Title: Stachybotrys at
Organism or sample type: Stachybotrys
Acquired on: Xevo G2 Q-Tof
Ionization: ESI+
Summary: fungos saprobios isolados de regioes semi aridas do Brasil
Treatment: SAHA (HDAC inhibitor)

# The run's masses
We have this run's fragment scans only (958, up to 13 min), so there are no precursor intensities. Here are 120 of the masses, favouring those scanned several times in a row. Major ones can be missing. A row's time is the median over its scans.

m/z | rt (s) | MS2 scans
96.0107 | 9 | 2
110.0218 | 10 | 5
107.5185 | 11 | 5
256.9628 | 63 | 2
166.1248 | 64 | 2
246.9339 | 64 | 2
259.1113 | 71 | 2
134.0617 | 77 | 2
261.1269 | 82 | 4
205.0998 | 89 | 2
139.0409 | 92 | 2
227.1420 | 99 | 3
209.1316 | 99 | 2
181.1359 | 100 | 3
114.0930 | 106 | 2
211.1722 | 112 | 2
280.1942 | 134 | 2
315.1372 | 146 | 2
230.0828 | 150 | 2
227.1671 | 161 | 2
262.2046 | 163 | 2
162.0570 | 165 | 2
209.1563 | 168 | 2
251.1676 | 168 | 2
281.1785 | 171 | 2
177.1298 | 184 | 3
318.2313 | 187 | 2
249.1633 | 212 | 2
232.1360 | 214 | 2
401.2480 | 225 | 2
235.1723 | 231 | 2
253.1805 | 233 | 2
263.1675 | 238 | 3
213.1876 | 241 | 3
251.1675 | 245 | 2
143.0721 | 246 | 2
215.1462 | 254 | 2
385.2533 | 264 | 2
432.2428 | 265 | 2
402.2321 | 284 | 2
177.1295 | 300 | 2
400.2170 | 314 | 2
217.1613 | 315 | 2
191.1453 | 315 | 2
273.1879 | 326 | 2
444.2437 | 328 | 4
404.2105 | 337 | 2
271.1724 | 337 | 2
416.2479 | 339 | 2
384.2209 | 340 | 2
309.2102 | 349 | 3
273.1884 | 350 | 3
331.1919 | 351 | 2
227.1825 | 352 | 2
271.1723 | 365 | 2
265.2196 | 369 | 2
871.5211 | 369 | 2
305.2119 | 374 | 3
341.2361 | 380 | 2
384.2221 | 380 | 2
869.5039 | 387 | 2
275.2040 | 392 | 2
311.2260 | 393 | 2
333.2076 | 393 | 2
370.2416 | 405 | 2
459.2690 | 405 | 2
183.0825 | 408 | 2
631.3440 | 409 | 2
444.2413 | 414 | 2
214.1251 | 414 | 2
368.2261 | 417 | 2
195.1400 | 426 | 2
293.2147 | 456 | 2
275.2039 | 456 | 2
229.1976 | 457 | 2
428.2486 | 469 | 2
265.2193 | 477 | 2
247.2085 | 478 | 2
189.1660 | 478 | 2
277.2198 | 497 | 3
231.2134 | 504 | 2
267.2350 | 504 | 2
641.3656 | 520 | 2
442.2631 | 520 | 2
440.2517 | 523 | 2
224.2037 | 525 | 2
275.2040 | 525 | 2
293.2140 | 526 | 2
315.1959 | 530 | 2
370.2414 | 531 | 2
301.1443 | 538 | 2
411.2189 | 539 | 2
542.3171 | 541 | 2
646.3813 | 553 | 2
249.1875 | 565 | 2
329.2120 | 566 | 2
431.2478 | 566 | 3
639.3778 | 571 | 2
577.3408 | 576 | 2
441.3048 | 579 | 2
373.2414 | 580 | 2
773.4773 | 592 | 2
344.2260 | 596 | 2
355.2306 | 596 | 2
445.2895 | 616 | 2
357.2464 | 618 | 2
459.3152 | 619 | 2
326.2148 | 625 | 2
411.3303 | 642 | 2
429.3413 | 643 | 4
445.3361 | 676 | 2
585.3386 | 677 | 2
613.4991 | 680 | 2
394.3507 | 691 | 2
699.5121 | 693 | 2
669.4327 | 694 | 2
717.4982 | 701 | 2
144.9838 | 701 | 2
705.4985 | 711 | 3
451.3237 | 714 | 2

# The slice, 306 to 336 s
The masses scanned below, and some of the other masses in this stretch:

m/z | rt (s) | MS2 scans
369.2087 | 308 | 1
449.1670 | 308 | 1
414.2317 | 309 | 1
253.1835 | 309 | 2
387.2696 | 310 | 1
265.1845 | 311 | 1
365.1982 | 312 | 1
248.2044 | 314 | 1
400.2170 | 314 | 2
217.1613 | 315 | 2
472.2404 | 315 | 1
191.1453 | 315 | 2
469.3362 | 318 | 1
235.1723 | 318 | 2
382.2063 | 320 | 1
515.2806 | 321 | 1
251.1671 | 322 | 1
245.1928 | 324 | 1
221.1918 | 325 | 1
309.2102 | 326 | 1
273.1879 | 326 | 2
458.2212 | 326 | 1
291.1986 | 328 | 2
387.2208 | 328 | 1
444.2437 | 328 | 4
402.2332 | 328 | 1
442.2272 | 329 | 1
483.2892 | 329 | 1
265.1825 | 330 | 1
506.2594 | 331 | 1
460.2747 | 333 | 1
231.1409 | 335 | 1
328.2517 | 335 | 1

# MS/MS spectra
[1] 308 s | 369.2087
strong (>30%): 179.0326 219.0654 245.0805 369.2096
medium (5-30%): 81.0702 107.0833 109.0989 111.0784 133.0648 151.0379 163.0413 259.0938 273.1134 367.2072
The ion is C23H29O4+.

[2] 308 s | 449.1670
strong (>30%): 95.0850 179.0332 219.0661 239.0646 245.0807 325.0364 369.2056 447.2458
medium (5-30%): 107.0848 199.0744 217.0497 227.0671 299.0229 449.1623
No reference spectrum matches. Formula: undetermined. Mass differences fit SO3 to 369.2056. Fragments with one fitting formula: 107.0848 C8H11+, 95.0850 C7H11+.

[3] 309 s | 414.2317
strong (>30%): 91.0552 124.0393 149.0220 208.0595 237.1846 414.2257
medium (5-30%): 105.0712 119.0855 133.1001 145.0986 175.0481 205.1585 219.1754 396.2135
Tentative composition C24H32NO5+.
Assigned peaks: 119.0855 = C9H11+ | 124.0393 = C6H6NO2+ | 149.0220 = C8H5O3+ | 205.1585 = C14H21O+ | 208.0595 = C10H10NO4+ | 219.1754 = C15H23O+ | 237.1846 = C15H25O2+ | 396.2135 = C24H30NO4+ | 414.2257 = C24H32NO5+ (precursor)

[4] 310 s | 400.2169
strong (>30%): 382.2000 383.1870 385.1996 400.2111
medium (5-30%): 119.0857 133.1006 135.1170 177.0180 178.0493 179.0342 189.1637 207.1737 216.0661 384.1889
Likely formula C23H29NO5 ([M+H]+, ion C23H30NO5+).
Assigned peaks: 119.0857 = C9H11+ | 135.1170 = C10H15+ | 177.0180 = C9H5O4+ | 178.0493 = C9H8NO3+ | 179.0342 = C9H7O4+ | 189.1637 = C14H21+ | 207.1737 = C14H23O+ | 216.0661 = C12H10NO3+ | 382.2000 = C23H28NO4+ | 383.1870 = C23H27O5+ | 400.2111 = C23H30NO5+ (precursor)

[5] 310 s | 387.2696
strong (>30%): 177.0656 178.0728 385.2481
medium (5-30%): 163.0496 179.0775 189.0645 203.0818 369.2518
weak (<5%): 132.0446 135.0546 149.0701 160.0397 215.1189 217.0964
Likely formula C23H34N2O3 ([M+H]+, ion C23H35N2O3+).

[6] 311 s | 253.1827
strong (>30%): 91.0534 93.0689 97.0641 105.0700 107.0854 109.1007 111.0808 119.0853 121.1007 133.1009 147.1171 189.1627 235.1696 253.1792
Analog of Verrucarol (CC1=CC2OC3CC(O)C(C)(C2(CO)CC1)C31CO1); mass difference -13.9793, +H2 -O. Likely C15H24O3, observed as [M+H]+. The formula is firmer than the structure.
Assigned peaks: 91.0534 = C7H7+ | 93.0689 = C7H9+ | 97.0641 = C6H9O+ | 105.0700 = C8H9+ | 107.0854 = C8H11+ | 109.1007 = C8H13+ | 119.0853 = C9H11+ | 147.1171 = C11H15+ | 189.1627 = C14H21+ | 235.1696 = C15H23O2+ | 253.1792 = C15H25O3+ (precursor)

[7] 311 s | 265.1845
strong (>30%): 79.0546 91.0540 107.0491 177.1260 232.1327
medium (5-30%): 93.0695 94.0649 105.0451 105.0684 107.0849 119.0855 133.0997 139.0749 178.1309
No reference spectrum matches. Formula: undetermined.

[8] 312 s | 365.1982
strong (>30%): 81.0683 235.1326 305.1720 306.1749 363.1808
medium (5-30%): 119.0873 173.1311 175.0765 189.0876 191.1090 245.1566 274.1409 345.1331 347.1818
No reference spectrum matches. Formula: undetermined. Mass differences fit H2O to 347.1818, C2H4O2 to 305.1720.

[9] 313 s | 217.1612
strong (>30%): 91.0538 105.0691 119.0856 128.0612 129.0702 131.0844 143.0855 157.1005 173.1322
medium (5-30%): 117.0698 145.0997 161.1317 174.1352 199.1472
The ion is C15H21O+.
Assigned peaks: 91.0538 = C7H7+ | 105.0691 = C8H9+ | 117.0698 = C9H9+ | 119.0856 = C9H11+ | 128.0612 = C10H8+• | 129.0702 = C10H9+ | 131.0844 = C10H11+ | 143.0855 = C11H11+ | 145.0997 = C11H13+ | 157.1005 = C12H13+ | 161.1317 = C12H17+ | 173.1322 = C13H17+ | 199.1472 = C15H19+

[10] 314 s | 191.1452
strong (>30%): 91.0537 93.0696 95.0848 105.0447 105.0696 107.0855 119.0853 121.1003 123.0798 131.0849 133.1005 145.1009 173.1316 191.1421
The ion is C13H19O+.
Possible structures for C13H18O [M+H]+ (probability): 4-(2,6,6-trimethylcyclohex-2-en-1-ylidene)but-3-en-2-one, CC(=O)C=C=C1C(C)=CCCC1(C)C (0.22) | 4-(6,6-dimethyl-2-bicyclo[3.1.1]hept-2-enyl)but-3-en-2-one, CC(=O)C=CC1=CCC2CC1C2(C)C (0.08) | something else (0.70)
Assigned peaks: 91.0537 = C7H7+ | 93.0696 = C7H9+ | 95.0848 = C7H11+ | 105.0696 = C8H9+ | 107.0855 = C8H11+ | 119.0853 = C9H11+ | 123.0798 = C8H11O+ | 131.0849 = C10H11+ | 145.1009 = C11H13+ | 173.1316 = C13H17+ | 191.1421 = C13H19O+ (precursor)

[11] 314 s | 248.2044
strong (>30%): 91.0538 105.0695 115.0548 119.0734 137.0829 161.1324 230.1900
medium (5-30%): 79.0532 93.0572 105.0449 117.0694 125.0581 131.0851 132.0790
Likely formula C16H25NO ([M+H]+, ion C16H26NO+).
Possible structures for C16H25NO [M+H]+ (probability): Butidrine, CCC(C)NCC(O)c1ccc2c(c1)CCCC2 (0.33) | 12-epi-lycopodine, CC1CC2CC(=O)C3CCCN4CCCC2C34C1 (0.06) | something else (0.61)
Assigned peaks: 79.0532 = C6H7+ | 91.0538 = C7H7+ | 93.0572 = C6H7N+• | 105.0695 = C8H9+ | 115.0548 = C9H7+ | 117.0694 = C9H9+ | 119.0734 = C8H9N+• | 131.0851 = C10H11+ | 137.0829 = C8H11NO+• | 161.1324 = C12H17+ | 230.1900 = C16H24N+

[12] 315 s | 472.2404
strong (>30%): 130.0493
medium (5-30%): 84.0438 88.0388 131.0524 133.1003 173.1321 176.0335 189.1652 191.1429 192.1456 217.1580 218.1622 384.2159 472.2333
Tentative composition C23H38NO7S+.
Assigned peaks: 84.0438 = C4H6NO+ | 88.0388 = C3H6NO2+ | 130.0493 = C5H8NO3+ | 173.1321 = C13H17+ | 176.0335 = C9H6NO3+ | 191.1429 = C13H19O+ | 217.1580 = C15H21O+ | 384.2159 = C23H30NO4+ | 472.2333 = C23H38NO7S+ (precursor)

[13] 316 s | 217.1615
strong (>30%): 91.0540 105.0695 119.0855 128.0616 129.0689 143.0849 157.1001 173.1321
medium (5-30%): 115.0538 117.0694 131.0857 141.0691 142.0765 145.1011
The ion is C15H21O+.
Assigned peaks: 91.0540 = C7H7+ | 105.0695 = C8H9+ | 115.0538 = C9H7+ | 117.0694 = C9H9+ | 119.0855 = C9H11+ | 128.0616 = C10H8+• | 129.0689 = C10H9+ | 131.0857 = C10H11+ | 142.0765 = C11H10+• | 143.0849 = C11H11+ | 145.1011 = C11H13+ | 157.1001 = C12H13+ | 173.1321 = C13H17+

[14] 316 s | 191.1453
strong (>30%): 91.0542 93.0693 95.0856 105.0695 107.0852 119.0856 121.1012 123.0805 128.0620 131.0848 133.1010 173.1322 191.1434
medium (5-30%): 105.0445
The ion is C13H19O+.
Assigned peaks: 91.0542 = C7H7+ | 93.0693 = C7H9+ | 95.0856 = C7H11+ | 105.0695 = C8H9+ | 107.0852 = C8H11+ | 119.0856 = C9H11+ | 123.0805 = C8H11O+ | 131.0848 = C10H11+ | 173.1322 = C13H17+ | 191.1434 = C13H19O+ (precursor)

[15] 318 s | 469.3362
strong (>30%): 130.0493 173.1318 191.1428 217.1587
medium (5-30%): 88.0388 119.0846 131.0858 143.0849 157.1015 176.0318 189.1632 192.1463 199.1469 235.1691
The ion is C30H45O4+.
Assigned peaks: 119.0846 = C9H11+ | 131.0858 = C10H11+ | 143.0849 = C11H11+ | 157.1015 = C12H13+ | 173.1318 = C13H17+ | 189.1632 = C14H21+ | 191.1428 = C13H19O+ | 199.1469 = C15H19+ | 217.1587 = C15H21O+ | 235.1691 = C15H23O2+

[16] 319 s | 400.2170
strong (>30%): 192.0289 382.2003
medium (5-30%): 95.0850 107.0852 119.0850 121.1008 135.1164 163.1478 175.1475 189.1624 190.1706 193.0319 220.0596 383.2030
Likely formula C23H29NO5 ([M+H]+, ion C23H30NO5+).
Possible structures for C23H29NO5 [M+H]+ (probability): Chartarlactam A, CC1CCC2C(C)(C)C(O)CCC2(C)C12Cc1c(O)cc3c(c1O2)C(=O)NC3=O (0.20) | Spirodihydrobenzofuranlactam V, CC1CCC2C(C)(C)C(O)CCC2(C)C12Cc1c(cc3c(c1O)C(=O)N=C3O)O2 (0.06) | something else (0.74)
Assigned peaks: 95.0850 = C7H11+ | 107.0852 = C8H11+ | 119.0850 = C9H11+ | 135.1164 = C10H15+ | 163.1478 = C12H19+ | 175.1475 = C13H19+ | 189.1624 = C14H21+ | 190.1706 = C14H22+• | 192.0289 = C9H6NO4+ | 220.0596 = C11H10NO4+ | 382.2003 = C23H28NO4+

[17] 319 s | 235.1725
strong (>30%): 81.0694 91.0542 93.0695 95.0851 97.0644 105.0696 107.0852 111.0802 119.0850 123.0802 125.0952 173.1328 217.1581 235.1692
The ion is C15H23O2+.
Assigned peaks: 81.0694 = C6H9+ | 91.0542 = C7H7+ | 93.0695 = C7H9+ | 95.0851 = C7H11+ | 97.0644 = C6H9O+ | 105.0696 = C8H9+ | 107.0852 = C8H11+ | 111.0802 = C7H11O+ | 119.0850 = C9H11+ | 123.0802 = C8H11O+ | 125.0952 = C8H13O+ | 173.1328 = C13H17+ | 217.1581 = C15H21O+ | 235.1692 = C15H23O2+ (precursor)

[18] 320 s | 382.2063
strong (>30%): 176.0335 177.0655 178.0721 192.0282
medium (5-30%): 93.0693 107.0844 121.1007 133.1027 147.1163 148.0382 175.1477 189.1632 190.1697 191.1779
Tentative composition C23H28NO4+.
Assigned peaks: 93.0693 = C7H9+ | 107.0844 = C8H11+ | 147.1163 = C11H15+ | 148.0382 = C8H6NO2+ | 175.1477 = C13H19+ | 176.0335 = C9H6NO3+ | 189.1632 = C14H21+ | 191.1779 = C14H23+ | 192.0282 = C9H6NO4+

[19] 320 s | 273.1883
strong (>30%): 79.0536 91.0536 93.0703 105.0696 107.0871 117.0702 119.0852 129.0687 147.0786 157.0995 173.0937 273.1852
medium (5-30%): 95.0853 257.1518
Tentative composition C18H25O2+.
Assigned peaks: 79.0536 = C6H7+ | 91.0536 = C7H7+ | 93.0703 = C7H9+ | 95.0853 = C7H11+ | 105.0696 = C8H9+ | 117.0702 = C9H9+ | 119.0852 = C9H11+ | 129.0687 = C10H9+ | 257.1518 = C17H21O2+ | 273.1852 = C18H25O2+ (precursor)

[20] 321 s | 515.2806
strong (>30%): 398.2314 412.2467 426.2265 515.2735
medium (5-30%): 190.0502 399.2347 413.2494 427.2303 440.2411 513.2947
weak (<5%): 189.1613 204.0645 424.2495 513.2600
Likely formula C28H38N2O7 ([M+H]+, ion C28H39N2O7+).
Assigned peaks: 190.0502 = C10H8NO3+ | 204.0645 = C11H10NO3+ | 398.2314 = C24H32NO4+ | 412.2467 = C25H34NO4+ | 424.2495 = C26H34NO4+ | 426.2265 = C25H32NO5+ | 440.2411 = C26H34NO5+ | 515.2735 = C28H39N2O7+ (precursor)

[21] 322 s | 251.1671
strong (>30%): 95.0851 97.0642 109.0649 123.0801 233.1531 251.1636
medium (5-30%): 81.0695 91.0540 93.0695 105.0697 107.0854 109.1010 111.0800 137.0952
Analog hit: 8-[3-oxo-2-[(E)-pent-2-enyl]cyclopenten-1-yl]octanoic acid | CCC=CCC1=C(CCCCCCCC(=O)O)CCC1=O | [M+H]+ | delta -42.0470 | -C3H6. Formula C15H22O3, [M+H]+. Treat the relationship as a lead only.
Assigned peaks: 81.0695 = C6H9+ | 91.0540 = C7H7+ | 93.0695 = C7H9+ | 95.0851 = C7H11+ | 97.0642 = C6H9O+ | 105.0697 = C8H9+ | 107.0854 = C8H11+ | 109.0649 = C7H9O+ | 109.1010 = C8H13+ | 123.0801 = C8H11O+ | 137.0952 = C9H13O+ | 233.1531 = C15H21O2+ | 251.1636 = C15H23O3+ (precursor)

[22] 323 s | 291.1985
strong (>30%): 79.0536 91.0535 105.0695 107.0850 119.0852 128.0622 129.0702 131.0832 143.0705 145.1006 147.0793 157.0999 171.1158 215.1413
The ion is C18H27O3+.
Assigned peaks: 79.0536 = C6H7+ | 91.0535 = C7H7+ | 105.0695 = C8H9+ | 107.0850 = C8H11+ | 119.0852 = C9H11+ | 128.0622 = C10H8+• | 129.0702 = C10H9+ | 143.0705 = C7H11O3+ | 145.1006 = C11H13+ | 147.0793 = C10H11O+ | 157.0999 = C12H13+ | 171.1158 = C13H15+ | 215.1413 = C15H19O+

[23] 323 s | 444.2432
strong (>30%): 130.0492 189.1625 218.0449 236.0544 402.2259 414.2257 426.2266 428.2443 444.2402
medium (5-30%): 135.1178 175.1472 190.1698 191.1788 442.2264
Likely formula C25H33NO6 ([M+H]+, ion C25H34NO6+).
Assigned peaks: 130.0492 = C5H8NO3+ | 175.1472 = C13H19+ | 189.1625 = C14H21+ | 191.1788 = C14H23+ | 218.0449 = C11H8NO4+ | 236.0544 = C11H10NO5+ | 402.2259 = C23H32NO5+ | 414.2257 = C24H32NO5+ | 426.2266 = C25H32NO5+ | 444.2402 = C25H34NO6+ (precursor)

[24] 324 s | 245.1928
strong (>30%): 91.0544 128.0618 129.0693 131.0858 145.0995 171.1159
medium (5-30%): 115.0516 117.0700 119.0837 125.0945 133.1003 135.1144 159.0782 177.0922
Tentative composition C17H25O+. Some main peaks are unassigned, so the spectrum may be mixed.

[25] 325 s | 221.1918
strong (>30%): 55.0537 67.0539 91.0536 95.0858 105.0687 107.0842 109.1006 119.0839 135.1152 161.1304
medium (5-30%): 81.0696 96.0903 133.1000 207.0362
The ion is C15H25O+.
Possible structures for C15H24O [M+H]+ (probability): b-Caryophyllene oxide, C=C1CCC2OC2(C)CCC2C1CC2(C)C (0.35) | something else (0.65)
Assigned peaks: 55.0537 = C4H7+ | 67.0539 = C5H7+ | 81.0696 = C6H9+ | 91.0536 = C7H7+ | 95.0858 = C7H11+ | 105.0687 = C8H9+ | 107.0842 = C8H11+ | 109.1006 = C8H13+

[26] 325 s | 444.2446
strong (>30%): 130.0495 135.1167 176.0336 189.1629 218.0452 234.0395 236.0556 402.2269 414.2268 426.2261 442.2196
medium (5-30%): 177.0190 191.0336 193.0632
Likely formula C25H33NO6 ([M+H]+, ion C25H34NO6+).
Assigned peaks: 130.0495 = C5H8NO3+ | 135.1167 = C10H15+ | 176.0336 = C9H6NO3+ | 177.0190 = C9H5O4+ | 189.1629 = C14H21+ | 191.0336 = C10H7O4+ | 193.0632 = C14H9O+ | 218.0452 = C11H8NO4+ | 234.0395 = C11H8NO5+ | 236.0556 = C11H10NO5+ | 402.2269 = C23H32NO5+ | 414.2268 = C24H32NO5+ | 426.2261 = C25H32NO5+

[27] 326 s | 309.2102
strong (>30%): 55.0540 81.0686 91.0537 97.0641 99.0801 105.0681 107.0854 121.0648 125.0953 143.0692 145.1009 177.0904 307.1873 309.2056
Tentative composition C18H29O4+. This spectrum alone may not be enough to confirm it.
Assigned peaks: 55.0540 = C4H7+ | 81.0686 = C6H9+ | 91.0537 = C7H7+ | 97.0641 = C6H9O+ | 99.0801 = C6H11O+ | 107.0854 = C8H11+ | 121.0648 = C8H9O+ | 125.0953 = C8H13O+ | 143.0692 = C7H11O3+ | 145.1009 = C11H13+ | 177.0904 = C11H13O2+ | 309.2056 = C18H29O4+ (precursor)

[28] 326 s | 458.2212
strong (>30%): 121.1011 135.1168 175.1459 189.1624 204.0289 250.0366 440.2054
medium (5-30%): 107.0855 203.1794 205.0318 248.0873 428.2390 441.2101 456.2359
Tentative composition C25H32NO7+.
Assigned peaks: 107.0855 = C8H11+ | 135.1168 = C10H15+ | 189.1624 = C14H21+ | 203.1794 = C15H23+ | 204.0289 = C10H6NO4+ | 440.2054 = C25H30NO6+

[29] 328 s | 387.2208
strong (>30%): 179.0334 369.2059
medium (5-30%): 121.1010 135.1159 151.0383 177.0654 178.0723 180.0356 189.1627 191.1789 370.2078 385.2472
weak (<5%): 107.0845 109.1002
Likely formula C23H30O5 ([M+H]+, ion C23H31O5+).
Possible structures for C23H30O5 [M+H]+ (probability): Stachybotrydial, CC1CCC2C(C)(C)C(O)CCC2(C)C12Cc1c(O)cc(C=O)c(C=O)c1O2 (0.10) | Stachartin B, CC1CCC2C(C)(C)C(O)CCC2(C)C12Cc1c(O)cc3c(c1O2)C(=O)OC3 (0.04) | something else (0.86)
Assigned peaks: 107.0845 = C8H11+ | 109.1002 = C8H13+ | 135.1159 = C10H15+ | 151.0383 = C8H7O3+ | 179.0334 = C9H7O4+ | 189.1627 = C14H21+ | 191.1789 = C14H23+ | 369.2059 = C23H29O4+

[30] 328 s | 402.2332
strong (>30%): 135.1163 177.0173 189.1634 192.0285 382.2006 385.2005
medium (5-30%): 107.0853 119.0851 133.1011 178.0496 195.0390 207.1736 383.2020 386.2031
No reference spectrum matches. Formula candidates: C23H32NO5+ 0.13. Mass differences fit NH3 to 385.2005. Fragments with one fitting formula: 135.1163 C10H15+, 119.0851 C9H11+, 107.0853 C8H11+.

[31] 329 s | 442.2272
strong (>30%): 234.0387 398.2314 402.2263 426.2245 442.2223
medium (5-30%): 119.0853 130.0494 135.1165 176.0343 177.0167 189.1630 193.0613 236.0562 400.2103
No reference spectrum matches. Formula candidates: C25H32NO6+ 0.43. Mass differences fit C2H2O to 400.2103, CO2 to 398.2314. Fragments with one fitting formula: 135.1165 C10H15+, 130.0494 C5H8NO3+, 119.0853 C9H11+.

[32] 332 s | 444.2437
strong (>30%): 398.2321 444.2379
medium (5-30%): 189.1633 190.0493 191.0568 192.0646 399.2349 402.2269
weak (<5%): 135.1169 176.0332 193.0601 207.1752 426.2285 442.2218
Tentatively Stachybotrin H, CC1CCC2C(C)(C)C(O)CCC2(C)C12Cc1c(O)cc3c(c1O2)CN(CC(=O)O)C3=O or a related isomer (C25H33NO6, [M+H]+). Likely class: Isoindoles and derivatives.
Possible structures for C25H33NO6 [M+H]+ (probability): Stachybotrin H, CC1CCC2C(C)(C)C(O)CCC2(C)C12Cc1c(O)cc3c(c1O2)CN(CC(=O)O)C3=O (0.37) | CC1CCC2C(C)(C)C(O)CCC23Oc2c(c(O)cc4c2CN(CC(=O)O)C4=O)CC13C (0.11) | something else (0.52)
Assigned peaks: 135.1169 = C10H15+ | 176.0332 = C9H6NO3+ | 189.1633 = C14H21+ | 190.0493 = C10H8NO3+ | 191.0568 = C10H9NO3+• | 192.0646 = C10H10NO3+ | 207.1752 = C14H23O+ | 398.2321 = C24H32NO4+ | 402.2269 = C23H32NO5+ | 426.2285 = C25H32NO5+ | 444.2379 = C25H34NO6+ (precursor)

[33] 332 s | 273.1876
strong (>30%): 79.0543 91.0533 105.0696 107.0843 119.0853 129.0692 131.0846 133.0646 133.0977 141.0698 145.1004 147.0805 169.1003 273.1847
Tentative composition C18H25O2+.
Assigned peaks: 79.0543 = C6H7+ | 91.0533 = C7H7+ | 105.0696 = C8H9+ | 107.0843 = C8H11+ | 119.0853 = C9H11+ | 129.0692 = C10H9+ | 131.0846 = C10H11+ | 133.0646 = C9H9O+ | 141.0698 = C11H9+ | 145.1004 = C11H13+ | 147.0805 = C10H11O+ | 169.1003 = C13H13+ | 273.1847 = C18H25O2+ (precursor)

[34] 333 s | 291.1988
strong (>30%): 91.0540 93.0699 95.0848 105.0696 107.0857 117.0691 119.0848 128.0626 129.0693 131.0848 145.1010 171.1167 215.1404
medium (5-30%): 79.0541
The ion is C18H27O3+.
Assigned peaks: 79.0541 = C6H7+ | 91.0540 = C7H7+ | 93.0699 = C7H9+ | 95.0848 = C7H11+ | 105.0696 = C8H9+ | 107.0857 = C8H11+ | 117.0691 = C9H9+ | 119.0848 = C9H11+ | 128.0626 = C10H8+• | 129.0693 = C10H9+ | 131.0848 = C10H11+ | 145.1010 = C11H13+ | 171.1167 = C13H15+

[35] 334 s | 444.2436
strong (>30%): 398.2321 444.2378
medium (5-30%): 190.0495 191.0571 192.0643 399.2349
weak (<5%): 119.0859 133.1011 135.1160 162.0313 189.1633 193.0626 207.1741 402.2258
Tentatively Stachybotrin H, CC1CCC2C(C)(C)C(O)CCC2(C)C12Cc1c(O)cc3c(c1O2)CN(CC(=O)O)C3=O or a related isomer (C25H33NO6, [M+H]+). Likely class: Isoindoles and derivatives.
Possible structures for C25H33NO6 [M+H]+ (probability): Stachybotrin H, CC1CCC2C(C)(C)C(O)CCC2(C)C12Cc1c(O)cc3c(c1O2)CN(CC(=O)O)C3=O (0.37) | CC1CCC2C(C)(C)C(O)CCC23Oc2c(c(O)cc4c2CN(CC(=O)O)C4=O)CC13C (0.11) | something else (0.52)
Assigned peaks: 135.1160 = C10H15+ | 189.1633 = C14H21+ | 190.0495 = C10H8NO3+ | 191.0571 = C10H9NO3+• | 192.0643 = C10H10NO3+ | 398.2321 = C24H32NO4+ | 444.2378 = C25H34NO6+ (precursor)

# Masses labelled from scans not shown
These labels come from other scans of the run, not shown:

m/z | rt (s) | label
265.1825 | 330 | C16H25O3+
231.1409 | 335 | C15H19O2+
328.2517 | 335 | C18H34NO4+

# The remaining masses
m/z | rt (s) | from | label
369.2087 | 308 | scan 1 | probably C23H29O4+
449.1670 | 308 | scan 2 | no label
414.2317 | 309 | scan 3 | tentatively C24H32NO5+
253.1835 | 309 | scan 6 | probably C15H24O3 [M+H]+
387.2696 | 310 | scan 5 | probably C23H34N2O3 [M+H]+
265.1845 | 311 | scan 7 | no label
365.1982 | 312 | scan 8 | no label
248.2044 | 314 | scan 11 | probably C16H25NO [M+H]+
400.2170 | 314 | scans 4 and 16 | probably C23H29NO5 [M+H]+
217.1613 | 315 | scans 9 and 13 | C15H21O+
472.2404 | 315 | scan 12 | tentatively C23H38NO7S+
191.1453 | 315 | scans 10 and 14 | C13H19O+
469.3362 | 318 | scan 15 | C30H45O4+
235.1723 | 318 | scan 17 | C15H23O2+
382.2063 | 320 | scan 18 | tentatively C23H28NO4+
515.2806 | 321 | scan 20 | probably C28H38N2O7 [M+H]+
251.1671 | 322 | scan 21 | probably C15H22O3 [M+H]+
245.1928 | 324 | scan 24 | tentatively C17H25O+ (the spectrum may be mixed)
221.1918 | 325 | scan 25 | C15H25O+
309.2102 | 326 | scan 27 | tentatively C18H29O4+
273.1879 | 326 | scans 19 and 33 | tentatively C18H25O2+
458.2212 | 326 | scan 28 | tentatively C25H32NO7+
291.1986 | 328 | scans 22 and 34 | C18H27O3+
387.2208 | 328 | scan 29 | probably C23H30O5 [M+H]+
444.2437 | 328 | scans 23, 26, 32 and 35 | tentatively Stachybotrin H or an isomer, C25H33NO6 [M+H]+
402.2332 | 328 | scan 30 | no label
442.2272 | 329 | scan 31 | no label
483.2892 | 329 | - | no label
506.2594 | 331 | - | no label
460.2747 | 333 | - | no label